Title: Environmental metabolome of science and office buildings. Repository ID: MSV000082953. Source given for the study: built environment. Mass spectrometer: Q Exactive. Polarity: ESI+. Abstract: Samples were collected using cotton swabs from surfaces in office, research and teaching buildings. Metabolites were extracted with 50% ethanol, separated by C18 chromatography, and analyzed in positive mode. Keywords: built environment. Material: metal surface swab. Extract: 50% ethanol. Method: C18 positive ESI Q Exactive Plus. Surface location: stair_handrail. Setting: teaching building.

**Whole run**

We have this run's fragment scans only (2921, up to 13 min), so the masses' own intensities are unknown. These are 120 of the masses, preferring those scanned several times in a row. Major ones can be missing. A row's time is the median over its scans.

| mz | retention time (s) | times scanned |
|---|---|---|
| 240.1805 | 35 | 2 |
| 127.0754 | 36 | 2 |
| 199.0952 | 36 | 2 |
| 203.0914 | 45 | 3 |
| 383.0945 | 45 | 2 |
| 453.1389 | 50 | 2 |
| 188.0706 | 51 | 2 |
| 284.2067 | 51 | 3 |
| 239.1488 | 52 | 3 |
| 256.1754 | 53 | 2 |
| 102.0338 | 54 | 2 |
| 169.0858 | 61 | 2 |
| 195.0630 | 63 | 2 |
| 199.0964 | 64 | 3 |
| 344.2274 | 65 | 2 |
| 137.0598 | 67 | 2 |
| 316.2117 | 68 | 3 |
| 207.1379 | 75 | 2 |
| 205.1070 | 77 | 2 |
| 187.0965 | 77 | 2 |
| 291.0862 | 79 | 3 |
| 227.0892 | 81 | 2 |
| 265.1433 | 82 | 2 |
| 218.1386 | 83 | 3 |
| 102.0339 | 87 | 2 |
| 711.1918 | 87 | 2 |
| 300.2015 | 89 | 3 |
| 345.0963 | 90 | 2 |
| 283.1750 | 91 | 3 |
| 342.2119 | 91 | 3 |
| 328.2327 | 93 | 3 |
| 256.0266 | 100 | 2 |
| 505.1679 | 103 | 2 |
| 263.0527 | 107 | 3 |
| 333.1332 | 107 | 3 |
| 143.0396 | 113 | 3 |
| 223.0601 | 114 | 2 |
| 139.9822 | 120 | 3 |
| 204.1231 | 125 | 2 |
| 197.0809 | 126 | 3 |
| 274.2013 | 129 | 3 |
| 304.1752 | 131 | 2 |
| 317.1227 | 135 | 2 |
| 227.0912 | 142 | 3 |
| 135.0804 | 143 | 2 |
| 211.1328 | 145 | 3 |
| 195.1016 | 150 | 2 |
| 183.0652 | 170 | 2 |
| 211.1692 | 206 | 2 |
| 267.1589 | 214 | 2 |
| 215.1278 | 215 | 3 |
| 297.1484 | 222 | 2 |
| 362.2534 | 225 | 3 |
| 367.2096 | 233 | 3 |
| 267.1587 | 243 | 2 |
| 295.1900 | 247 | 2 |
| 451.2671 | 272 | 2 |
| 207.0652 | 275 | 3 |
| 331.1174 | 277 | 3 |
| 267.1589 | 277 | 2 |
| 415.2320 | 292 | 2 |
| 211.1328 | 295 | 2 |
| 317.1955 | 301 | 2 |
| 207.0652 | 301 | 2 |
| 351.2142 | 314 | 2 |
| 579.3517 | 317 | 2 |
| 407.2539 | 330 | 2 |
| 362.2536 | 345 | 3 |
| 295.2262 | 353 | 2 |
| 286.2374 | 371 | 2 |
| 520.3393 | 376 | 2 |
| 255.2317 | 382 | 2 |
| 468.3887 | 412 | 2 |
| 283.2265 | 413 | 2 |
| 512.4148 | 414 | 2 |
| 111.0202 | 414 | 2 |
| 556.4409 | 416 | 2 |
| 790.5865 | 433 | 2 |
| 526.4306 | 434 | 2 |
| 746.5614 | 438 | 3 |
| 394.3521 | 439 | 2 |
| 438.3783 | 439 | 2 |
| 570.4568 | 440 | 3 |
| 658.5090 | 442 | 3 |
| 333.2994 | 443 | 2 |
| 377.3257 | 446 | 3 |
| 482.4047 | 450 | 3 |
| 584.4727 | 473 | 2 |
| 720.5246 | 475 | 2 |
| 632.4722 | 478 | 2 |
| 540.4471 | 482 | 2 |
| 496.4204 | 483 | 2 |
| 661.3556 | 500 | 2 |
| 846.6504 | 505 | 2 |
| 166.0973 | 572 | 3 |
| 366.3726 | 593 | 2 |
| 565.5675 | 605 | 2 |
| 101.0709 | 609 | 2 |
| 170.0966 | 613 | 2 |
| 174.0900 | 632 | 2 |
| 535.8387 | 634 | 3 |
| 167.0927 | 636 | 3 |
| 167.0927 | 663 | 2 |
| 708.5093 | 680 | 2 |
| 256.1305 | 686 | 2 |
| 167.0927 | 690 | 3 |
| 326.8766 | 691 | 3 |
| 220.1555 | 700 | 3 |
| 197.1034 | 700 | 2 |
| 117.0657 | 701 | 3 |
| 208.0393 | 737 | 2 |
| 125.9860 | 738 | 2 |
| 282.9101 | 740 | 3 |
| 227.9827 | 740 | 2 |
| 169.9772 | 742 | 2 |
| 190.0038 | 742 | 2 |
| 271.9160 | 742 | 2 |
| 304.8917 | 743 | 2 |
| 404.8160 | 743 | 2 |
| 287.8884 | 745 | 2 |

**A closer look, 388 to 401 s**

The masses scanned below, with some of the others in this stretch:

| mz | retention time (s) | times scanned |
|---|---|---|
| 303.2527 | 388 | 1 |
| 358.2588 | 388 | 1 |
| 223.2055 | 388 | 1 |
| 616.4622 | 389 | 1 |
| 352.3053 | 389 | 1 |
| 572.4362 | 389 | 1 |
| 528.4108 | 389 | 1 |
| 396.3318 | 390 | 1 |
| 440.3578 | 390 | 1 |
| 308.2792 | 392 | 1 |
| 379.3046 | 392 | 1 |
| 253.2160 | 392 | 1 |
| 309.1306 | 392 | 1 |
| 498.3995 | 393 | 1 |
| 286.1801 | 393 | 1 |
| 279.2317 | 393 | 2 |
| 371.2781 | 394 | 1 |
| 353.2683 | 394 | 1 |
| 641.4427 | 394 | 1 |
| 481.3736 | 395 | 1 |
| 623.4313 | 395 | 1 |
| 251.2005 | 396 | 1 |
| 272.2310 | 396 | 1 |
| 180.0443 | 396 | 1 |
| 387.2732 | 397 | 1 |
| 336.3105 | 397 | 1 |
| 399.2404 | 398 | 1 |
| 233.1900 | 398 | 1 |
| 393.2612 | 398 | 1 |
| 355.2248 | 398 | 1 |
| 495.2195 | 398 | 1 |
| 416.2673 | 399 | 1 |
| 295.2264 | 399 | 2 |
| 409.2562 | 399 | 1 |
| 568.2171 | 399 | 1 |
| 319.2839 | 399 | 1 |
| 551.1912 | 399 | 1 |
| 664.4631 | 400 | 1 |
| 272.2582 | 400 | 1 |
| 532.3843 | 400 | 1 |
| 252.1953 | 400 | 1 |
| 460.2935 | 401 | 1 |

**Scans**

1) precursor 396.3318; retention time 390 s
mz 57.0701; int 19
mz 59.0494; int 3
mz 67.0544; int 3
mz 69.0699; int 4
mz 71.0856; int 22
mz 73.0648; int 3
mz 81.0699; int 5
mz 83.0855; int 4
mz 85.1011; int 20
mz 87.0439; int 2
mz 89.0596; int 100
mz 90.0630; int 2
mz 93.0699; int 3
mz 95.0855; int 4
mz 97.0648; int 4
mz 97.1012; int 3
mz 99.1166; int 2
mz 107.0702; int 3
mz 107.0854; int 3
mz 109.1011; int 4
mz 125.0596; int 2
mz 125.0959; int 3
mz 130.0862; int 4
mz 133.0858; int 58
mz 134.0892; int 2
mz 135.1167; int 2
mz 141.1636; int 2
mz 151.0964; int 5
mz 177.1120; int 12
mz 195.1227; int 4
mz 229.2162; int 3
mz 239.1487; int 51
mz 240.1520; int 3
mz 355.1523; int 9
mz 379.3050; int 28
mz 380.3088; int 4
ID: [M+NH4]+ of C20H42O6; a weak lead is 2-[2-[2-[2-(2-decoxyethoxy)ethoxy]ethoxy]ethoxy]ethanol, CCCCCCCCCCOCCOCCOCCOCCOCCO or something close to it. Likely class: Organooxygen compounds.
Peaks: 57.0701: C4H9+; 71.0856: C5H11+; 81.0699: C6H9+; 85.1011: C6H13+; 89.0596: C4H9O2+; 95.0855: C7H11+; 133.0858: C6H13O3+; 151.0964: C6H15O4+; 177.1120: C8H17O4+; 195.1227: C8H19O5+; 239.1487: C10H23O6+ loss of C10H23N; 379.3050: C20H43O6+ loss of NH3

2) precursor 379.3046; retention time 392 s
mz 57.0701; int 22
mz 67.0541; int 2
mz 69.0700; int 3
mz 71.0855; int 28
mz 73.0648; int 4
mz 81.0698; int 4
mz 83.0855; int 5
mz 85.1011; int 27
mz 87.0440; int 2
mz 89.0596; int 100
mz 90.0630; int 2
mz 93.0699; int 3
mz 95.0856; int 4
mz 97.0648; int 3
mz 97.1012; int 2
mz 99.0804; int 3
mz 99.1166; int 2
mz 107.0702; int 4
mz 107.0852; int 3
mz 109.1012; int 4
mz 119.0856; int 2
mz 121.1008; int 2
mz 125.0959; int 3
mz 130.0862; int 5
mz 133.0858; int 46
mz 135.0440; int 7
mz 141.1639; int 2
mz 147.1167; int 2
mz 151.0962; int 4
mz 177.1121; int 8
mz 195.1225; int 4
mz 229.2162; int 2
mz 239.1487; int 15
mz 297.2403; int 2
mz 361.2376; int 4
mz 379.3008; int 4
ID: Elutes with scan 1, and together they fit one molecule, C20H42O6, as [M+NH4]+ there and [M+H]+ here. That would make the ion C20H43O6+.
Peaks: 57.0701: C4H9+; 71.0855: C5H11+; 73.0648: C4H9O+; 81.0698: C6H9+; 83.0855: C6H11+; 85.1011: C6H13+; 89.0596: C4H9O2+; 95.0856: C7H11+; 107.0702: C4H11O3+; 133.0858: C6H13O3+; 177.1121: C8H17O4+; 239.1487: C10H23O6+ loss of C10H20; 379.3008: C20H43O6+ (precursor)

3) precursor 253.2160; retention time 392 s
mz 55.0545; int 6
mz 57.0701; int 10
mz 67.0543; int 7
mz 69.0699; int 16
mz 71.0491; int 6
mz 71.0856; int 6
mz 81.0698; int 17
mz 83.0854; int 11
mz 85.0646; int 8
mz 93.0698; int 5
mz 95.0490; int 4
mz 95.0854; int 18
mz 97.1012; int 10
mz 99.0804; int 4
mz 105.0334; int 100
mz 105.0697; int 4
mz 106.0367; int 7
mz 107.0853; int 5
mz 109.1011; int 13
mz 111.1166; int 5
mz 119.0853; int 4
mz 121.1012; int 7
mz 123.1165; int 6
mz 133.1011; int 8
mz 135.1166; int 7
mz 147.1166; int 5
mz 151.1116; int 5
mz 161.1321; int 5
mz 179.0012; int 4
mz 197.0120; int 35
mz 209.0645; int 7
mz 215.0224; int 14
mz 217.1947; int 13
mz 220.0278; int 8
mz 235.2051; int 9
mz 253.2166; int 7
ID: Best ion formula, uncertain: C16H29O2+.

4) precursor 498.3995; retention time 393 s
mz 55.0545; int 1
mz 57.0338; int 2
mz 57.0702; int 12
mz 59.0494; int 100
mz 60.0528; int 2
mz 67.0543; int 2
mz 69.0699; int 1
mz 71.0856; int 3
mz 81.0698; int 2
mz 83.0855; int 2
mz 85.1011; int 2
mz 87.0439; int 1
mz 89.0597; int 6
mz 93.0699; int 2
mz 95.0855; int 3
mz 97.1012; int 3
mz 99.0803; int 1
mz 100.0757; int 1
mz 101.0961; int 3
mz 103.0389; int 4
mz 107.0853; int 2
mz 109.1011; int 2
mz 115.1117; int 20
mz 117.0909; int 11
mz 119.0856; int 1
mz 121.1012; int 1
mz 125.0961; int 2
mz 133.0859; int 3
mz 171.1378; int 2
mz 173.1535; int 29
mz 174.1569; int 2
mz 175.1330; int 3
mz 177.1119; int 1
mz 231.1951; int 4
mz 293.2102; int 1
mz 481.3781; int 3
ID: Ion C25H56NO8+, likely [M+NH4]+ of C25H52O8; structure open. Likely class: Organooxygen compounds.
Structure candidates for C25H52O8 [M+NH4]+, most likely first: CCCCOCC(C)OCC(C)OCC(C)OCC(C)OCC(C)OCC(C)OCC(C)O: 0.36; CCCCOC(C)COC(C)COC(C)COC(C)COC(C)COC(C)COC(C)CO: 0.07; CCC(C)OCC(C)OCC(C)OCC(C)OCC(C)OCC(C)OCC(C)OCC(C)O: 0.05; CC(C)COC(C)COC(C)COC(C)COC(C)COC(C)COC(C)COC(C)CO: 0.04; none of these: 0.48
Peaks: 57.0702: C4H9+; 59.0494: C3H7O+; 89.0597: C4H9O2+; 115.1117: C7H15O+; 117.0909: C6H13O2+; 173.1535: C10H21O2+

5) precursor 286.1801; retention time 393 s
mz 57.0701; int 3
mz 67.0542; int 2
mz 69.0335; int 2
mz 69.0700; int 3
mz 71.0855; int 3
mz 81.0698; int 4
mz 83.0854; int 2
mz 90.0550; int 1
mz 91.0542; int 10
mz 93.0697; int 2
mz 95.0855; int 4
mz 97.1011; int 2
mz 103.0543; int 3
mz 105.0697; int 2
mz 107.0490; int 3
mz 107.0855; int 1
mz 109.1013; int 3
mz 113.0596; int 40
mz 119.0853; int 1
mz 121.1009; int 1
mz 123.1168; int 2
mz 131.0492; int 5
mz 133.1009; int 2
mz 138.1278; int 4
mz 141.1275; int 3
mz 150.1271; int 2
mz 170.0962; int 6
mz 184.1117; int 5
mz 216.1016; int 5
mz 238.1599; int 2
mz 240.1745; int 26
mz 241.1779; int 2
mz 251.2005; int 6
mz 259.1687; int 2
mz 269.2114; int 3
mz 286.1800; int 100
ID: Tentatively 2-(2-pentylpyrrol-1-yl)-3-phenylpropanoic acid, CCCCCc1cccn1C(Cc1ccccc1)C(=O)O (C18H23NO2, [M+H]+).
Structure candidates for C18H23NO2 [M+H]+, most likely first: 2-(2-pentylpyrrol-1-yl)-3-phenylpropanoic acid, CCCCCc1cccn1C(Cc1ccccc1)C(=O)O: 0.65; none of these: 0.35
Peaks: 57.0701: C4H9+; 67.0542: C5H7+; 69.0335: C4H5O+; 69.0700: C5H9+; 71.0855: C5H11+; 81.0698: C6H9+; 83.0854: C6H11+; 91.0542: C7H7+ loss of C11H17NO2; 95.0855: C7H11+ loss of C11H13NO2; 97.1011: C7H13+ loss of C11H11NO2; 103.0543: C8H7+ loss of C10H17NO2; 105.0697: C8H9+ loss of C10H15NO2; 107.0490: C7H7O+ loss of C11H17NO; 109.1013: C8H13+ loss of C10H11NO2; 113.0596: C6H9O2+ loss of C12H15N; 123.1168: C9H15+ loss of C9H9NO2; 131.0492: C9H7O+ loss of C9H17NO; 138.1278: C9H16N+ loss of C9H8O2; 141.1275: C9H17O+ loss of C9H7NO; 150.1271: C10H16N+ loss of C8H8O2; 170.0962: C12H12N+ loss of C6H12O2; 184.1117: C13H14N+ loss of C5H10O2; 216.1016: C13H14NO2+ loss of C5H10; 240.1745: C17H22N+ loss of CH2O2; 259.1687: C17H23O2+ loss of HCN; 286.1800: C18H24NO2+ (precursor)

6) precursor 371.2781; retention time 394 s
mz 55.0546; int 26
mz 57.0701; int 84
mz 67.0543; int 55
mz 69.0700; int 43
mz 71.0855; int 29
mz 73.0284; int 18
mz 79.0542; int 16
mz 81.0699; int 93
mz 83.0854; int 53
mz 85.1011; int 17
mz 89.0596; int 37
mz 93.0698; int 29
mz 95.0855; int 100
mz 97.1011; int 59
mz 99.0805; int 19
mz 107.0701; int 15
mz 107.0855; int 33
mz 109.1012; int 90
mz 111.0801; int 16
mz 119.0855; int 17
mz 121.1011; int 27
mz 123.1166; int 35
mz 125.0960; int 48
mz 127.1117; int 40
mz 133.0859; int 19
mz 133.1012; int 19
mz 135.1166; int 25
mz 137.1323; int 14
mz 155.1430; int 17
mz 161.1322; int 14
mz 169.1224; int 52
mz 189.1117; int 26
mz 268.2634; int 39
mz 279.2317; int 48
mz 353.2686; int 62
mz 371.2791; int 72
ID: Best ion formula, uncertain: C21H39O5+.
Peaks: 55.0546: C4H7+; 57.0701: C4H9+; 67.0543: C5H7+; 69.0700: C5H9+; 71.0855: C5H11+; 73.0284: C3H5O2+; 79.0542: C6H7+; 81.0699: C6H9+; 83.0854: C6H11+; 85.1011: C6H13+; 93.0698: C7H9+; 95.0855: C7H11+; 97.1011: C7H13+; 99.0805: C6H11O+; 107.0701: C4H11O3+; 107.0855: C8H11+; 109.1012: C8H13+; 111.0801: C7H11O+; 119.0855: C9H11+; 121.1011: C9H13+; 123.1166: C9H15+; 125.0960: C8H13O+; 127.1117: C8H15O+; 133.1012: C10H13+; 135.1166: C10H15+; 137.1323: C10H17+; 155.1430: C10H19O+; 161.1322: C12H17+; 169.1224: C10H17O2+; 189.1117: C9H17O4+ loss of C12H22O; 279.2317: C18H31O2+ loss of C3H8O3; 353.2686: C21H37O4+ loss of H2O; 371.2791: C21H39O5+ (precursor)

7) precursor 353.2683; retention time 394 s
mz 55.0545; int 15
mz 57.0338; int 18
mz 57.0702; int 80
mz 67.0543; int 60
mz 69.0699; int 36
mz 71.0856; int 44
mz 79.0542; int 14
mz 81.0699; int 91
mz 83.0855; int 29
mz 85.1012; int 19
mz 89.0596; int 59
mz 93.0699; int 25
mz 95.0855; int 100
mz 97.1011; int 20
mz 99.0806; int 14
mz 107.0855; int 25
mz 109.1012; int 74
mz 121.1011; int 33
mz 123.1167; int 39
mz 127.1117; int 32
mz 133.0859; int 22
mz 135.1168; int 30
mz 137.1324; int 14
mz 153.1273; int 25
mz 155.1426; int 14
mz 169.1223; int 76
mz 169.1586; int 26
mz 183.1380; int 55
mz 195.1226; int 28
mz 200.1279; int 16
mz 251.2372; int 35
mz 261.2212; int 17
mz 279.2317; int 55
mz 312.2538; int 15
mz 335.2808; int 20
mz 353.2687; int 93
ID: Ion formula C21H37O4+; adduct and structure open.
Peaks: 55.0545: C4H7+; 57.0338: C3H5O+; 57.0702: C4H9+; 67.0543: C5H7+; 69.0699: C5H9+; 71.0856: C5H11+; 79.0542: C6H7+; 81.0699: C6H9+; 83.0855: C6H11+; 85.1012: C6H13+; 93.0699: C7H9+; 95.0855: C7H11+; 97.1011: C7H13+; 99.0806: C6H11O+; 107.0855: C8H11+; 109.1012: C8H13+; 121.1011: C9H13+; 123.1167: C9H15+; 127.1117: C8H15O+; 135.1168: C10H15+; 137.1324: C10H17+; 153.1273: C10H17O+; 155.1426: C10H19O+ loss of C11H18O3; 169.1223: C10H17O2+ loss of C11H20O2; 169.1586: C11H21O+ loss of C10H16O3; 183.1380: C11H19O2+ loss of C10H18O2; 251.2372: C17H31O+ loss of C4H6O3; 261.2212: C18H29O+ loss of C3H8O3; 279.2317: C18H31O2+ loss of C3H6O2; 353.2687: C21H37O4+ (precursor)

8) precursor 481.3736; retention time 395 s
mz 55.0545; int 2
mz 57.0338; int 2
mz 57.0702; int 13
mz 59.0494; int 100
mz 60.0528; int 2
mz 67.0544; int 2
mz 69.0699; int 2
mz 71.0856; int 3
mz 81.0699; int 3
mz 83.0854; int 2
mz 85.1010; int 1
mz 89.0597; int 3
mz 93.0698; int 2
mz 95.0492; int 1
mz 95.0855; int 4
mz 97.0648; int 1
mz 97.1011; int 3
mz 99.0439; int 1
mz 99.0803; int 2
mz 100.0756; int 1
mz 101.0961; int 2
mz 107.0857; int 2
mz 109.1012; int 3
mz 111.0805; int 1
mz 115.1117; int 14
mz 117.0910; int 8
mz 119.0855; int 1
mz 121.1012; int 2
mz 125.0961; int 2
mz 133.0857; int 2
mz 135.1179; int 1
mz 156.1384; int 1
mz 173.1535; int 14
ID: Comes out with scan 4, and together they fit one molecule, C25H52O8, as [M+NH4]+ there and [M+H]+ here. That would make the ion C25H53O8+.
Peaks: 55.0545: C4H7+; 57.0338: C3H5O+; 57.0702: C4H9+; 59.0494: C3H7O+; 97.1011: C7H13+; 99.0803: C6H11O+; 101.0961: C6H13O+; 115.1117: C7H15O+; 117.0910: C6H13O2+; 173.1535: C10H21O2+

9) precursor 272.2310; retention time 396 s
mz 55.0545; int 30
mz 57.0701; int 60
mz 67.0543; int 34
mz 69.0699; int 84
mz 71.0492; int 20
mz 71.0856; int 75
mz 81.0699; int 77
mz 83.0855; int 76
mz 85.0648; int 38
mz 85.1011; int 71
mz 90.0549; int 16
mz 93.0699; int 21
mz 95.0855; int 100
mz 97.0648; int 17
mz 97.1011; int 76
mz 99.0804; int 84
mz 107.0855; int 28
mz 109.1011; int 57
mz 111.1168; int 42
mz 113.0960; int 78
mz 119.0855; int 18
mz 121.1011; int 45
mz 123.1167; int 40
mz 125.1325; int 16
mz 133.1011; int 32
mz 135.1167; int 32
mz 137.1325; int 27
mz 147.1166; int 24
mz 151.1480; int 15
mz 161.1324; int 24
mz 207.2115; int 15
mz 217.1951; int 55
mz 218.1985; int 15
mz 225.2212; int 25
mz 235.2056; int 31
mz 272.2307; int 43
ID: Low-mass fragments fit 71.0856 C5H11+, 71.0492 C4H7O+, 69.0699 C5H9+, 67.0543 C5H7+, 57.0701 C4H9+, 55.0545 C4H7+. No confident formula. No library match.

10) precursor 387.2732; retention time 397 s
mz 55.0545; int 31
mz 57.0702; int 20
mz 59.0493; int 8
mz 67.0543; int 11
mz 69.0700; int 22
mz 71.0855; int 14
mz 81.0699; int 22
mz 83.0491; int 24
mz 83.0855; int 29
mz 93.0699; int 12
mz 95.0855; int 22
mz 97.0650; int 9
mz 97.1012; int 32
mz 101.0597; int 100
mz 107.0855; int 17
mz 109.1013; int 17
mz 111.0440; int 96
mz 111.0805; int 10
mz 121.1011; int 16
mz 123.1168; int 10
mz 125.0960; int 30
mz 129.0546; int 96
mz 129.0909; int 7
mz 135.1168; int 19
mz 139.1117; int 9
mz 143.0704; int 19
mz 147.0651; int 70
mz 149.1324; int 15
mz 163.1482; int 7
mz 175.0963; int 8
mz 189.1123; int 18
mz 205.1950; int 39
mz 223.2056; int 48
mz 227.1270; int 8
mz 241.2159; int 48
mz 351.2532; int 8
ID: Ion C21H39O6+, likely [M+H]+ of C21H38O6; structure open. Likely class: Fatty Acyls.
Peaks: 55.0545: C4H7+; 57.0702: C4H9+; 59.0493: C3H7O+; 67.0543: C5H7+; 69.0700: C5H9+; 71.0855: C5H11+; 81.0699: C6H9+; 83.0491: C5H7O+; 83.0855: C6H11+; 93.0699: C7H9+; 95.0855: C7H11+; 97.0650: C6H9O+; 97.1012: C7H13+; 101.0597: C5H9O2+; 107.0855: C8H11+; 109.1013: C8H13+; 111.0440: C6H7O2+; 111.0805: C7H11O+; 121.1011: C9H13+; 123.1168: C9H15+; 125.0960: C8H13O+; 129.0546: C6H9O3+; 129.0909: C7H13O2+; 135.1168: C10H15+; 139.1117: C9H15O+; 143.0704: C7H11O3+; 147.0651: C6H11O4+; 149.1324: C11H17+; 163.1482: C12H19+; 175.0963: C8H15O4+; 189.1123: C9H17O4+ loss of C12H22O2; 205.1950: C15H25+ loss of C6H14O6; 223.2056: C15H27O+ loss of C6H12O5; 227.1270: C12H19O4+ loss of C9H20O2; 241.2159: C15H29O2+ loss of C6H10O4; 351.2532: C21H35O4+ loss of 2 H2O

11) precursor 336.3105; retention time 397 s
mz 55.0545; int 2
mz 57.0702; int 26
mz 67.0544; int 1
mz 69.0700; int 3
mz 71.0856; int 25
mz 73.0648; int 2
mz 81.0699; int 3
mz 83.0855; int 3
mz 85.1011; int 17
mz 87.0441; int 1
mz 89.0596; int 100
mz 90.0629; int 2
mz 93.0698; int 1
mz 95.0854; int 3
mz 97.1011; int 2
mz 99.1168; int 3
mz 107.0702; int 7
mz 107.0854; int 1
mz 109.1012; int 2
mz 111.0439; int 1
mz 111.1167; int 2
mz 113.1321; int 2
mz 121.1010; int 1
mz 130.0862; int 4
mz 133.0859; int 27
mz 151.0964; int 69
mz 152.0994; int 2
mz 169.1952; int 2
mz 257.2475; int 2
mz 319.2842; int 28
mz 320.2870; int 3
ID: [M+NH4]+ of C18H38O4: Triethylene Glycol Monododecyl Ether, CCCCCCCCCCCCOCCOCCOCCO, or an isomer much like it. Likely class: Organooxygen compounds.
Structure candidates for C18H38O4 [M+NH4]+, most likely first: Triethylene Glycol Monododecyl Ether, CCCCCCCCCCCCOCCOCCOCCO: 0.35; 2-[2-[2-(10-methylundecoxy)ethoxy]ethoxy]ethanol, CC(C)CCCCCCCCCOCCOCCOCCO: 0.06; 2-[2-[2-(3-methylundecoxy)ethoxy]ethoxy]ethanol, CCCCCCCCC(C)CCOCCOCCOCCO: 0.05; 2-[2-[2-(9-methylundecoxy)ethoxy]ethoxy]ethanol, CCC(C)CCCCCCCCOCCOCCOCCO: 0.04; 2-[2-[2-(5-methylundecoxy)ethoxy]ethoxy]ethanol, CCCCCCC(C)CCCCOCCOCCOCCO: 0.03; none of these: 0.47
Peaks: 57.0702: C4H9+; 71.0856: C5H11+; 85.1011: C6H13+; 107.0702: C4H11O3+; 151.0964: C6H15O4+ loss of C12H27N; 319.2842: C18H39O4+ loss of NH3

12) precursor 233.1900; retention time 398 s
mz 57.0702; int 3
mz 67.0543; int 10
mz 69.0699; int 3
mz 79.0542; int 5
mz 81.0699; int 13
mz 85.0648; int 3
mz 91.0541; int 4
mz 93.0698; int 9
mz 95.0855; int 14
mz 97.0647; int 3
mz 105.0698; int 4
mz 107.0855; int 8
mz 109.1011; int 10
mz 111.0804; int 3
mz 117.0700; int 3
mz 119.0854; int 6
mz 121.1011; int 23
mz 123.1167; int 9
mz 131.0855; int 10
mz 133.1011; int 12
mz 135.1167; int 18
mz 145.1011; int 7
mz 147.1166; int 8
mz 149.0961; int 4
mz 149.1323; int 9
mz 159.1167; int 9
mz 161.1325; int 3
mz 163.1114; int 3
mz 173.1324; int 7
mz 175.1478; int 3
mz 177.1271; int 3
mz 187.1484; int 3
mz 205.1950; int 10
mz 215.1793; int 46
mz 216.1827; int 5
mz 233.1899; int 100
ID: Ion formula C16H25O+; adduct and structure open. Possibly formed in the source.
Peaks: 57.0702: C4H9+ loss of C12H16O; 67.0543: C5H7+ loss of C11H18O; 69.0699: C5H9+ loss of C11H16O; 79.0542: C6H7+ loss of C10H18O; 81.0699: C6H9+ loss of C10H16O; 85.0648: C5H9O+ loss of C11H16; 91.0541: C7H7+ loss of C9H18O; 93.0698: C7H9+ loss of C9H16O; 95.0855: C7H11+ loss of C9H14O; 97.0647: C6H9O+ loss of C10H16; 105.0698: C8H9+ loss of C8H16O; 107.0855: C8H11+ loss of C8H14O; 109.1011: C8H13+ loss of C8H12O; 111.0804: C7H11O+ loss of C9H14; 117.0700: C9H9+ loss of C7H16O; 119.0854: C9H11+ loss of C7H14O; 121.1011: C9H13+ loss of C7H12O; 123.1167: C9H15+ loss of C7H10O; 131.0855: C10H11+ loss of C6H14O; 133.1011: C10H13+ loss of C6H12O; 135.1167: C10H15+ loss of C6H10O; 145.1011: C11H13+ loss of C5H12O; 147.1166: C11H15+ loss of C5H10O; 149.0961: C10H13O+ loss of C6H12; 149.1323: C11H17+ loss of C5H8O; 159.1167: C12H15+ loss of C4H10O; 161.1325: C12H17+ loss of C4H8O; 163.1114: C11H15O+ loss of C5H10; 173.1324: C13H17+ loss of C3H8O; 175.1478: C13H19+ loss of C3H6O; 177.1271: C12H17O+ loss of C4H8; 187.1484: C14H19+ loss of C2H6O; 205.1950: C15H25+ loss of CO; 215.1793: C16H23+ loss of H2O; 233.1899: C16H25O+ (precursor)

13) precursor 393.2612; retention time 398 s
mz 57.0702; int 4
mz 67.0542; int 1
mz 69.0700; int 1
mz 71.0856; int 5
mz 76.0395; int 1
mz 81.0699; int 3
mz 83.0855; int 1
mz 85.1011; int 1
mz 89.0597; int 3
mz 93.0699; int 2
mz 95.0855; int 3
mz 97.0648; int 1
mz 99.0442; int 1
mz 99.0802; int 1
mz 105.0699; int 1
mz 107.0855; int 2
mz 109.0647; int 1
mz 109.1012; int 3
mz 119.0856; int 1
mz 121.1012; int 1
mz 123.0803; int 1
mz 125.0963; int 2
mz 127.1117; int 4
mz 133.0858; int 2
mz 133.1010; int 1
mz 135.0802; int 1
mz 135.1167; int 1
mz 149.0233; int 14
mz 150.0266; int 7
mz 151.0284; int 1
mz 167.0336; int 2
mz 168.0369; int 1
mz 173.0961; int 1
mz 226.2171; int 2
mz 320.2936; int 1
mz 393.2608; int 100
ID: Best ion formula, uncertain: C21H38NaO5+.
Peaks: 57.0702: C4H9+; 67.0542: C5H7+; 69.0700: C5H9+; 71.0856: C5H11+; 81.0699: C6H9+; 83.0855: C6H11+; 85.1011: C6H13+; 93.0699: C7H9+; 95.0855: C7H11+; 97.0648: C6H9O+; 99.0442: C5H7O2+; 99.0802: C6H11O+; 105.0699: C8H9+; 107.0855: C8H11+; 109.0647: C7H9O+; 109.1012: C8H13+; 119.0856: C9H11+; 121.1012: C9H13+; 123.0803: C8H11O+; 125.0963: C8H13O+; 127.1117: C8H15O+; 133.1010: C10H13+; 135.0802: C9H11O+; 135.1167: C10H15+; 173.0961: C12H13O+; 393.2608: C21H38NaO5+ (precursor)

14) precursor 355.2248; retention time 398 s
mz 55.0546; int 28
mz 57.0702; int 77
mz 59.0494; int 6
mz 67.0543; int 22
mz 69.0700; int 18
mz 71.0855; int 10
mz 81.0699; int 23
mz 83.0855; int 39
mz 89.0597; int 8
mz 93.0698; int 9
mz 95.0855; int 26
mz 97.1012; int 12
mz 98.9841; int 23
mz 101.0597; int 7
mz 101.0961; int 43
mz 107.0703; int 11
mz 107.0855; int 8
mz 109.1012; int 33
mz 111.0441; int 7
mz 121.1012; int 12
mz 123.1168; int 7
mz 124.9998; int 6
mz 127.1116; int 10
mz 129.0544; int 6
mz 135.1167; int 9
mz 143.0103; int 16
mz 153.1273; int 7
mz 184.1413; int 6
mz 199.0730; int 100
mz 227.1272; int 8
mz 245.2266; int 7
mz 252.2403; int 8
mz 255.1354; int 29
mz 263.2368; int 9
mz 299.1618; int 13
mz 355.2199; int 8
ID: Ion C16H36O6P+, likely [M+H]+ of C16H35O6P; structure open.
Structure candidates for C16H35O6P [M+H]+, most likely first: CCCCOCCOP(=O)(OCCCC)OCCOCCCC (in silico): 0.21; none of these: 0.79
Peaks: 55.0546: C4H7+; 57.0702: C4H9+; 59.0494: C3H7O+; 67.0543: C5H7+; 69.0700: C5H9+; 71.0855: C5H11+; 81.0699: C6H9+; 83.0855: C6H11+; 89.0597: C4H9O2+; 93.0698: C7H9+; 95.0855: C7H11+; 97.1012: C7H13+; 98.9841: H4O4P+; 101.0597: C5H9O2+; 101.0961: C6H13O+; 107.0703: C4H11O3+; 107.0855: C8H11+; 109.1012: C8H13+; 111.0441: C6H7O2+; 121.1012: C9H13+; 123.1168: C9H15+; 124.9998: C2H6O4P+; 127.1116: C8H15O+; 129.0544: C6H9O3+; 135.1167: C10H15+; 143.0103: C2H8O5P+; 153.1273: C10H17O+; 199.0730: C6H16O5P+ loss of C10H20O; 255.1354: C10H24O5P+ loss of C6H12O; 299.1618: C12H28O6P+ loss of C4H8; 355.2199: C16H36O6P+ (precursor)

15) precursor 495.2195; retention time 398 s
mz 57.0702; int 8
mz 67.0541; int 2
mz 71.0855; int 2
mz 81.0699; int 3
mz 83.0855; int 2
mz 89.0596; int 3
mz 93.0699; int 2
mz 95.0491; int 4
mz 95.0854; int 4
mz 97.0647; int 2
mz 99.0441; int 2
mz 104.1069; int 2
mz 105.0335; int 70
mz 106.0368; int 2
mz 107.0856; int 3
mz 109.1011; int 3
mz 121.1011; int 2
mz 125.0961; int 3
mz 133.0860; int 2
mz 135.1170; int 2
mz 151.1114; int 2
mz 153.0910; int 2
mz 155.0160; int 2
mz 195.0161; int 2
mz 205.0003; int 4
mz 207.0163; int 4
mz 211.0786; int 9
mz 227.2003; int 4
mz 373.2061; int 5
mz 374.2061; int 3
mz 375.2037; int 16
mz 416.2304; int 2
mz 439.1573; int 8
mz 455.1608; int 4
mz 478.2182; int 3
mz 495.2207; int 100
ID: Neutral losses: C4H8 to 439.1573. Low-mass fragments fit 95.0854 C7H11+, 95.0491 C6H7O+, 57.0702 C4H9+. No confident formula. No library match.

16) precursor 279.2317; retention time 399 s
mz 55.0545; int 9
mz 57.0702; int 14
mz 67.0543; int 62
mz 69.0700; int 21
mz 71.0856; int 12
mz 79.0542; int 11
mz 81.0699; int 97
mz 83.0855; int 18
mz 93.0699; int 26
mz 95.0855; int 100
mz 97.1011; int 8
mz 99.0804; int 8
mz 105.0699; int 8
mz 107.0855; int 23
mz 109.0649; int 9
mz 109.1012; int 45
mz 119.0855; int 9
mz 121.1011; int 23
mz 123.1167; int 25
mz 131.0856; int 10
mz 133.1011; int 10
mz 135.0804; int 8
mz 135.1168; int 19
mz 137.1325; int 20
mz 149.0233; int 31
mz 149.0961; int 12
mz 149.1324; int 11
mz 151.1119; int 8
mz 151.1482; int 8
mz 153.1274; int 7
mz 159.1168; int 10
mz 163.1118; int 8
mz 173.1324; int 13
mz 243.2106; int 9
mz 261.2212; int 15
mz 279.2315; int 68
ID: Ion formula C18H31O2+; adduct and structure open. Likely class: Fatty Acyls.
Peaks: 55.0545: C4H7+; 57.0702: C4H9+; 67.0543: C5H7+; 69.0700: C5H9+; 71.0856: C5H11+; 79.0542: C6H7+; 81.0699: C6H9+ loss of C12H22O2; 83.0855: C6H11+ loss of C12H20O2; 93.0699: C7H9+ loss of C11H22O2; 95.0855: C7H11+ loss of C11H20O2; 97.1011: C7H13+ loss of C11H18O2; 99.0804: C6H11O+ loss of C12H20O; 105.0699: C8H9+ loss of C10H22O2; 107.0855: C8H11+ loss of C10H20O2; 109.0649: C7H9O+ loss of C11H22O; 109.1012: C8H13+ loss of C10H18O2; 119.0855: C9H11+ loss of C9H20O2; 121.1011: C9H13+ loss of C9H18O2; 123.1167: C9H15+ loss of C9H16O2; 131.0856: C10H11+; 133.1011: C10H13+ loss of C8H18O2; 135.0804: C9H11O+ loss of C9H20O; 135.1168: C10H15+ loss of C8H16O2; 137.1325: C10H17+ loss of C8H14O2; 149.0961: C10H13O+ loss of C8H18O; 149.1324: C11H17+ loss of C7H14O2; 151.1119: C10H15O+ loss of C8H16O; 151.1482: C11H19+ loss of C7H12O2; 153.1274: C10H17O+ loss of C8H14O; 163.1118: C11H15O+ loss of C7H16O; 243.2106: C18H27+ loss of 2 H2O; 261.2212: C18H29O+ loss of H2O; 279.2315: C18H31O2+ (precursor)

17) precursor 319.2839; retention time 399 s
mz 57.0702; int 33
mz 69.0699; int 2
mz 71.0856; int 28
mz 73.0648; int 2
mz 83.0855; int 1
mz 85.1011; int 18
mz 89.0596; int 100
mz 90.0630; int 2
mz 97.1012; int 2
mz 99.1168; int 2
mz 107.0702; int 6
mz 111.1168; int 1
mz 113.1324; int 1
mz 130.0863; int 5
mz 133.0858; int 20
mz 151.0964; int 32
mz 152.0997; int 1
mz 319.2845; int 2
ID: Elutes with scan 11, and together they fit one molecule, C18H38O4, as [M+NH4]+ there and [M+H]+ here. [M+H]+, C18H38O4, CCCCCCCCCCCCOCCOCCOCCO, Triethylene Glycol Monododecyl Ether [level 2] Branching and double-bond position are not determined by this spectrum.
Peaks: 57.0702: C4H9+; 71.0856: C5H11+; 73.0648: C4H9O+; 85.1011: C6H13+; 97.1012: C7H13+; 99.1168: C7H15+; 107.0702: C4H11O3+; 151.0964: C6H15O4+ loss of C12H24; 319.2845: C18H39O4+ (precursor)

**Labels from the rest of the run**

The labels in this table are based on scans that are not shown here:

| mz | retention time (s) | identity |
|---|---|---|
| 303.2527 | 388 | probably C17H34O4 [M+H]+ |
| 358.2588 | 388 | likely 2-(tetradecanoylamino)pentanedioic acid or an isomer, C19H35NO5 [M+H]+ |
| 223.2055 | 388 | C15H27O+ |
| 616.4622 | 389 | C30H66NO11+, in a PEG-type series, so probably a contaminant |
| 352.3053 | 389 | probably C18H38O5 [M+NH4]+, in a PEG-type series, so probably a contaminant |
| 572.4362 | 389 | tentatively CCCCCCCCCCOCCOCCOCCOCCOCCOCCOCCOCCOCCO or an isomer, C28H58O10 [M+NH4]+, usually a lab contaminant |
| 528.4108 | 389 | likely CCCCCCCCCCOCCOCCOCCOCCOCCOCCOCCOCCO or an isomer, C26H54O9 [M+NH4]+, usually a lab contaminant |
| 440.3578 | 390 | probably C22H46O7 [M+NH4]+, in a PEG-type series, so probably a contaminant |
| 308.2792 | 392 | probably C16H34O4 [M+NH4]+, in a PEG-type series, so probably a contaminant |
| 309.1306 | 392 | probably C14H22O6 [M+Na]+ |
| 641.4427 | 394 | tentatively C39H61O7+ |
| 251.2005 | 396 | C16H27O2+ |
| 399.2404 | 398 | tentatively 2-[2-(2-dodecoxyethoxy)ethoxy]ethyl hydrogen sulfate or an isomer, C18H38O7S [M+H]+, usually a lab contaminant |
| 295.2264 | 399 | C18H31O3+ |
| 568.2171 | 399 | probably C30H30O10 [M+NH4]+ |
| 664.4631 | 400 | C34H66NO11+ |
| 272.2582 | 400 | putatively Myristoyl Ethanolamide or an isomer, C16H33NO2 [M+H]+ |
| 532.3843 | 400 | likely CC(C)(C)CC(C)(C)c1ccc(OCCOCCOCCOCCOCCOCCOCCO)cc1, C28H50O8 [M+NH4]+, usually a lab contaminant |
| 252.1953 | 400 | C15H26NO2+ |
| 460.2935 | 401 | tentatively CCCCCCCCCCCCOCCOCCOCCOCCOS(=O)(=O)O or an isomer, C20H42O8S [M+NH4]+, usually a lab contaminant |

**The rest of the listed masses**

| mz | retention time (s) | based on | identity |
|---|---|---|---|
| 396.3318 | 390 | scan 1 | tentatively 2-[2-[2-[2-(2-decoxyethoxy)ethoxy]ethoxy]ethoxy]ethanol or an isomer, C20H42O6 [M+NH4]+, usually a lab contaminant |
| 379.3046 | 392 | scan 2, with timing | probably [M+H]+ of the molecule that gives 396.3318 (C20H42O6), usually a lab contaminant |
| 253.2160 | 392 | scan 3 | tentatively C16H29O2+ |
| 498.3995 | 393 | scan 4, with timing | probably [M+NH4]+ of the molecule that gives 481.3736 (C25H52O8) |
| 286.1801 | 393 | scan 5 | tentatively 2-(2-pentylpyrrol-1-yl)-3-phenylpropanoic acid, C18H23NO2 [M+H]+ |
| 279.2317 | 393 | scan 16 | C18H31O2+ |
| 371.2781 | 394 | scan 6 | tentatively C21H39O5+ |
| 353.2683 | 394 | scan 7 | C21H37O4+ |
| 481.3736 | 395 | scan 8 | probably C25H52O8 [M+H]+ |
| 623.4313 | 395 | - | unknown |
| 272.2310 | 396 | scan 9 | unknown |
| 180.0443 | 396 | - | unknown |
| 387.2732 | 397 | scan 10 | probably C21H38O6 [M+H]+ |
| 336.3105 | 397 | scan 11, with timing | probably [M+NH4]+ of the molecule that gives 319.2839 (putatively Triethylene Glycol Monododecyl Ether or an isomer), usually a lab contaminant |
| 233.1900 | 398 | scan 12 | C16H25O+ |
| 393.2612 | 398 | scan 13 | tentatively C21H38NaO5+ |
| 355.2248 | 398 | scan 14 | probably C16H35O6P [M+H]+ |
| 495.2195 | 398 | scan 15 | unknown |
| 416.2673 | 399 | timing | probably [M+NH4]+ of the molecule that gives 399.2404 (C18H38O7S), usually a lab contaminant |
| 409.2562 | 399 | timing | probably [M+Na]+ of the molecule that gives 387.2732 (C21H38O6) |
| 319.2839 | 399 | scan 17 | putatively Triethylene Glycol Monododecyl Ether or an isomer, C18H38O4 [M+H]+, usually a lab contaminant |
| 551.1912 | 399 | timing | probably [M+H]+ of the molecule that gives 568.2171 (C30H30O10) |

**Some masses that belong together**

- At 390 s, 2 masses probably come from one molecule, tentatively 2-[2-[2-[2-(2-decoxyethoxy)ethoxy]ethoxy]ethoxy]ethanol or an isomer (C20H42O6), usually a lab contaminant: 396.3318 [M+NH4]+ and 379.3046 [M+H]+.
- At 395 s, 2 masses probably come from one molecule, C25H52O8: 481.3736 [M+H]+ and 498.3995 [M+NH4]+.
- At 397 s, 2 masses probably come from one molecule, C21H38O6: 387.2732 [M+H]+ and 409.2562 [M+Na]+.
- At 398 s, 2 masses probably come from one molecule, tentatively 2-[2-(2-dodecoxyethoxy)ethoxy]ethyl hydrogen sulfate or an isomer (C18H38O7S), usually a lab contaminant: 399.2404 [M+H]+ and 416.2673 [M+NH4]+.
- At 399 s, 2 masses probably come from one molecule, C30H30O10: 568.2171 [M+NH4]+ and 551.1912 [M+H]+.
- At 399 s, 2 masses probably come from one molecule, putatively Triethylene Glycol Monododecyl Ether or an isomer (C18H38O4), usually a lab contaminant: 319.2839 [M+H]+ and 336.3105 [M+NH4]+.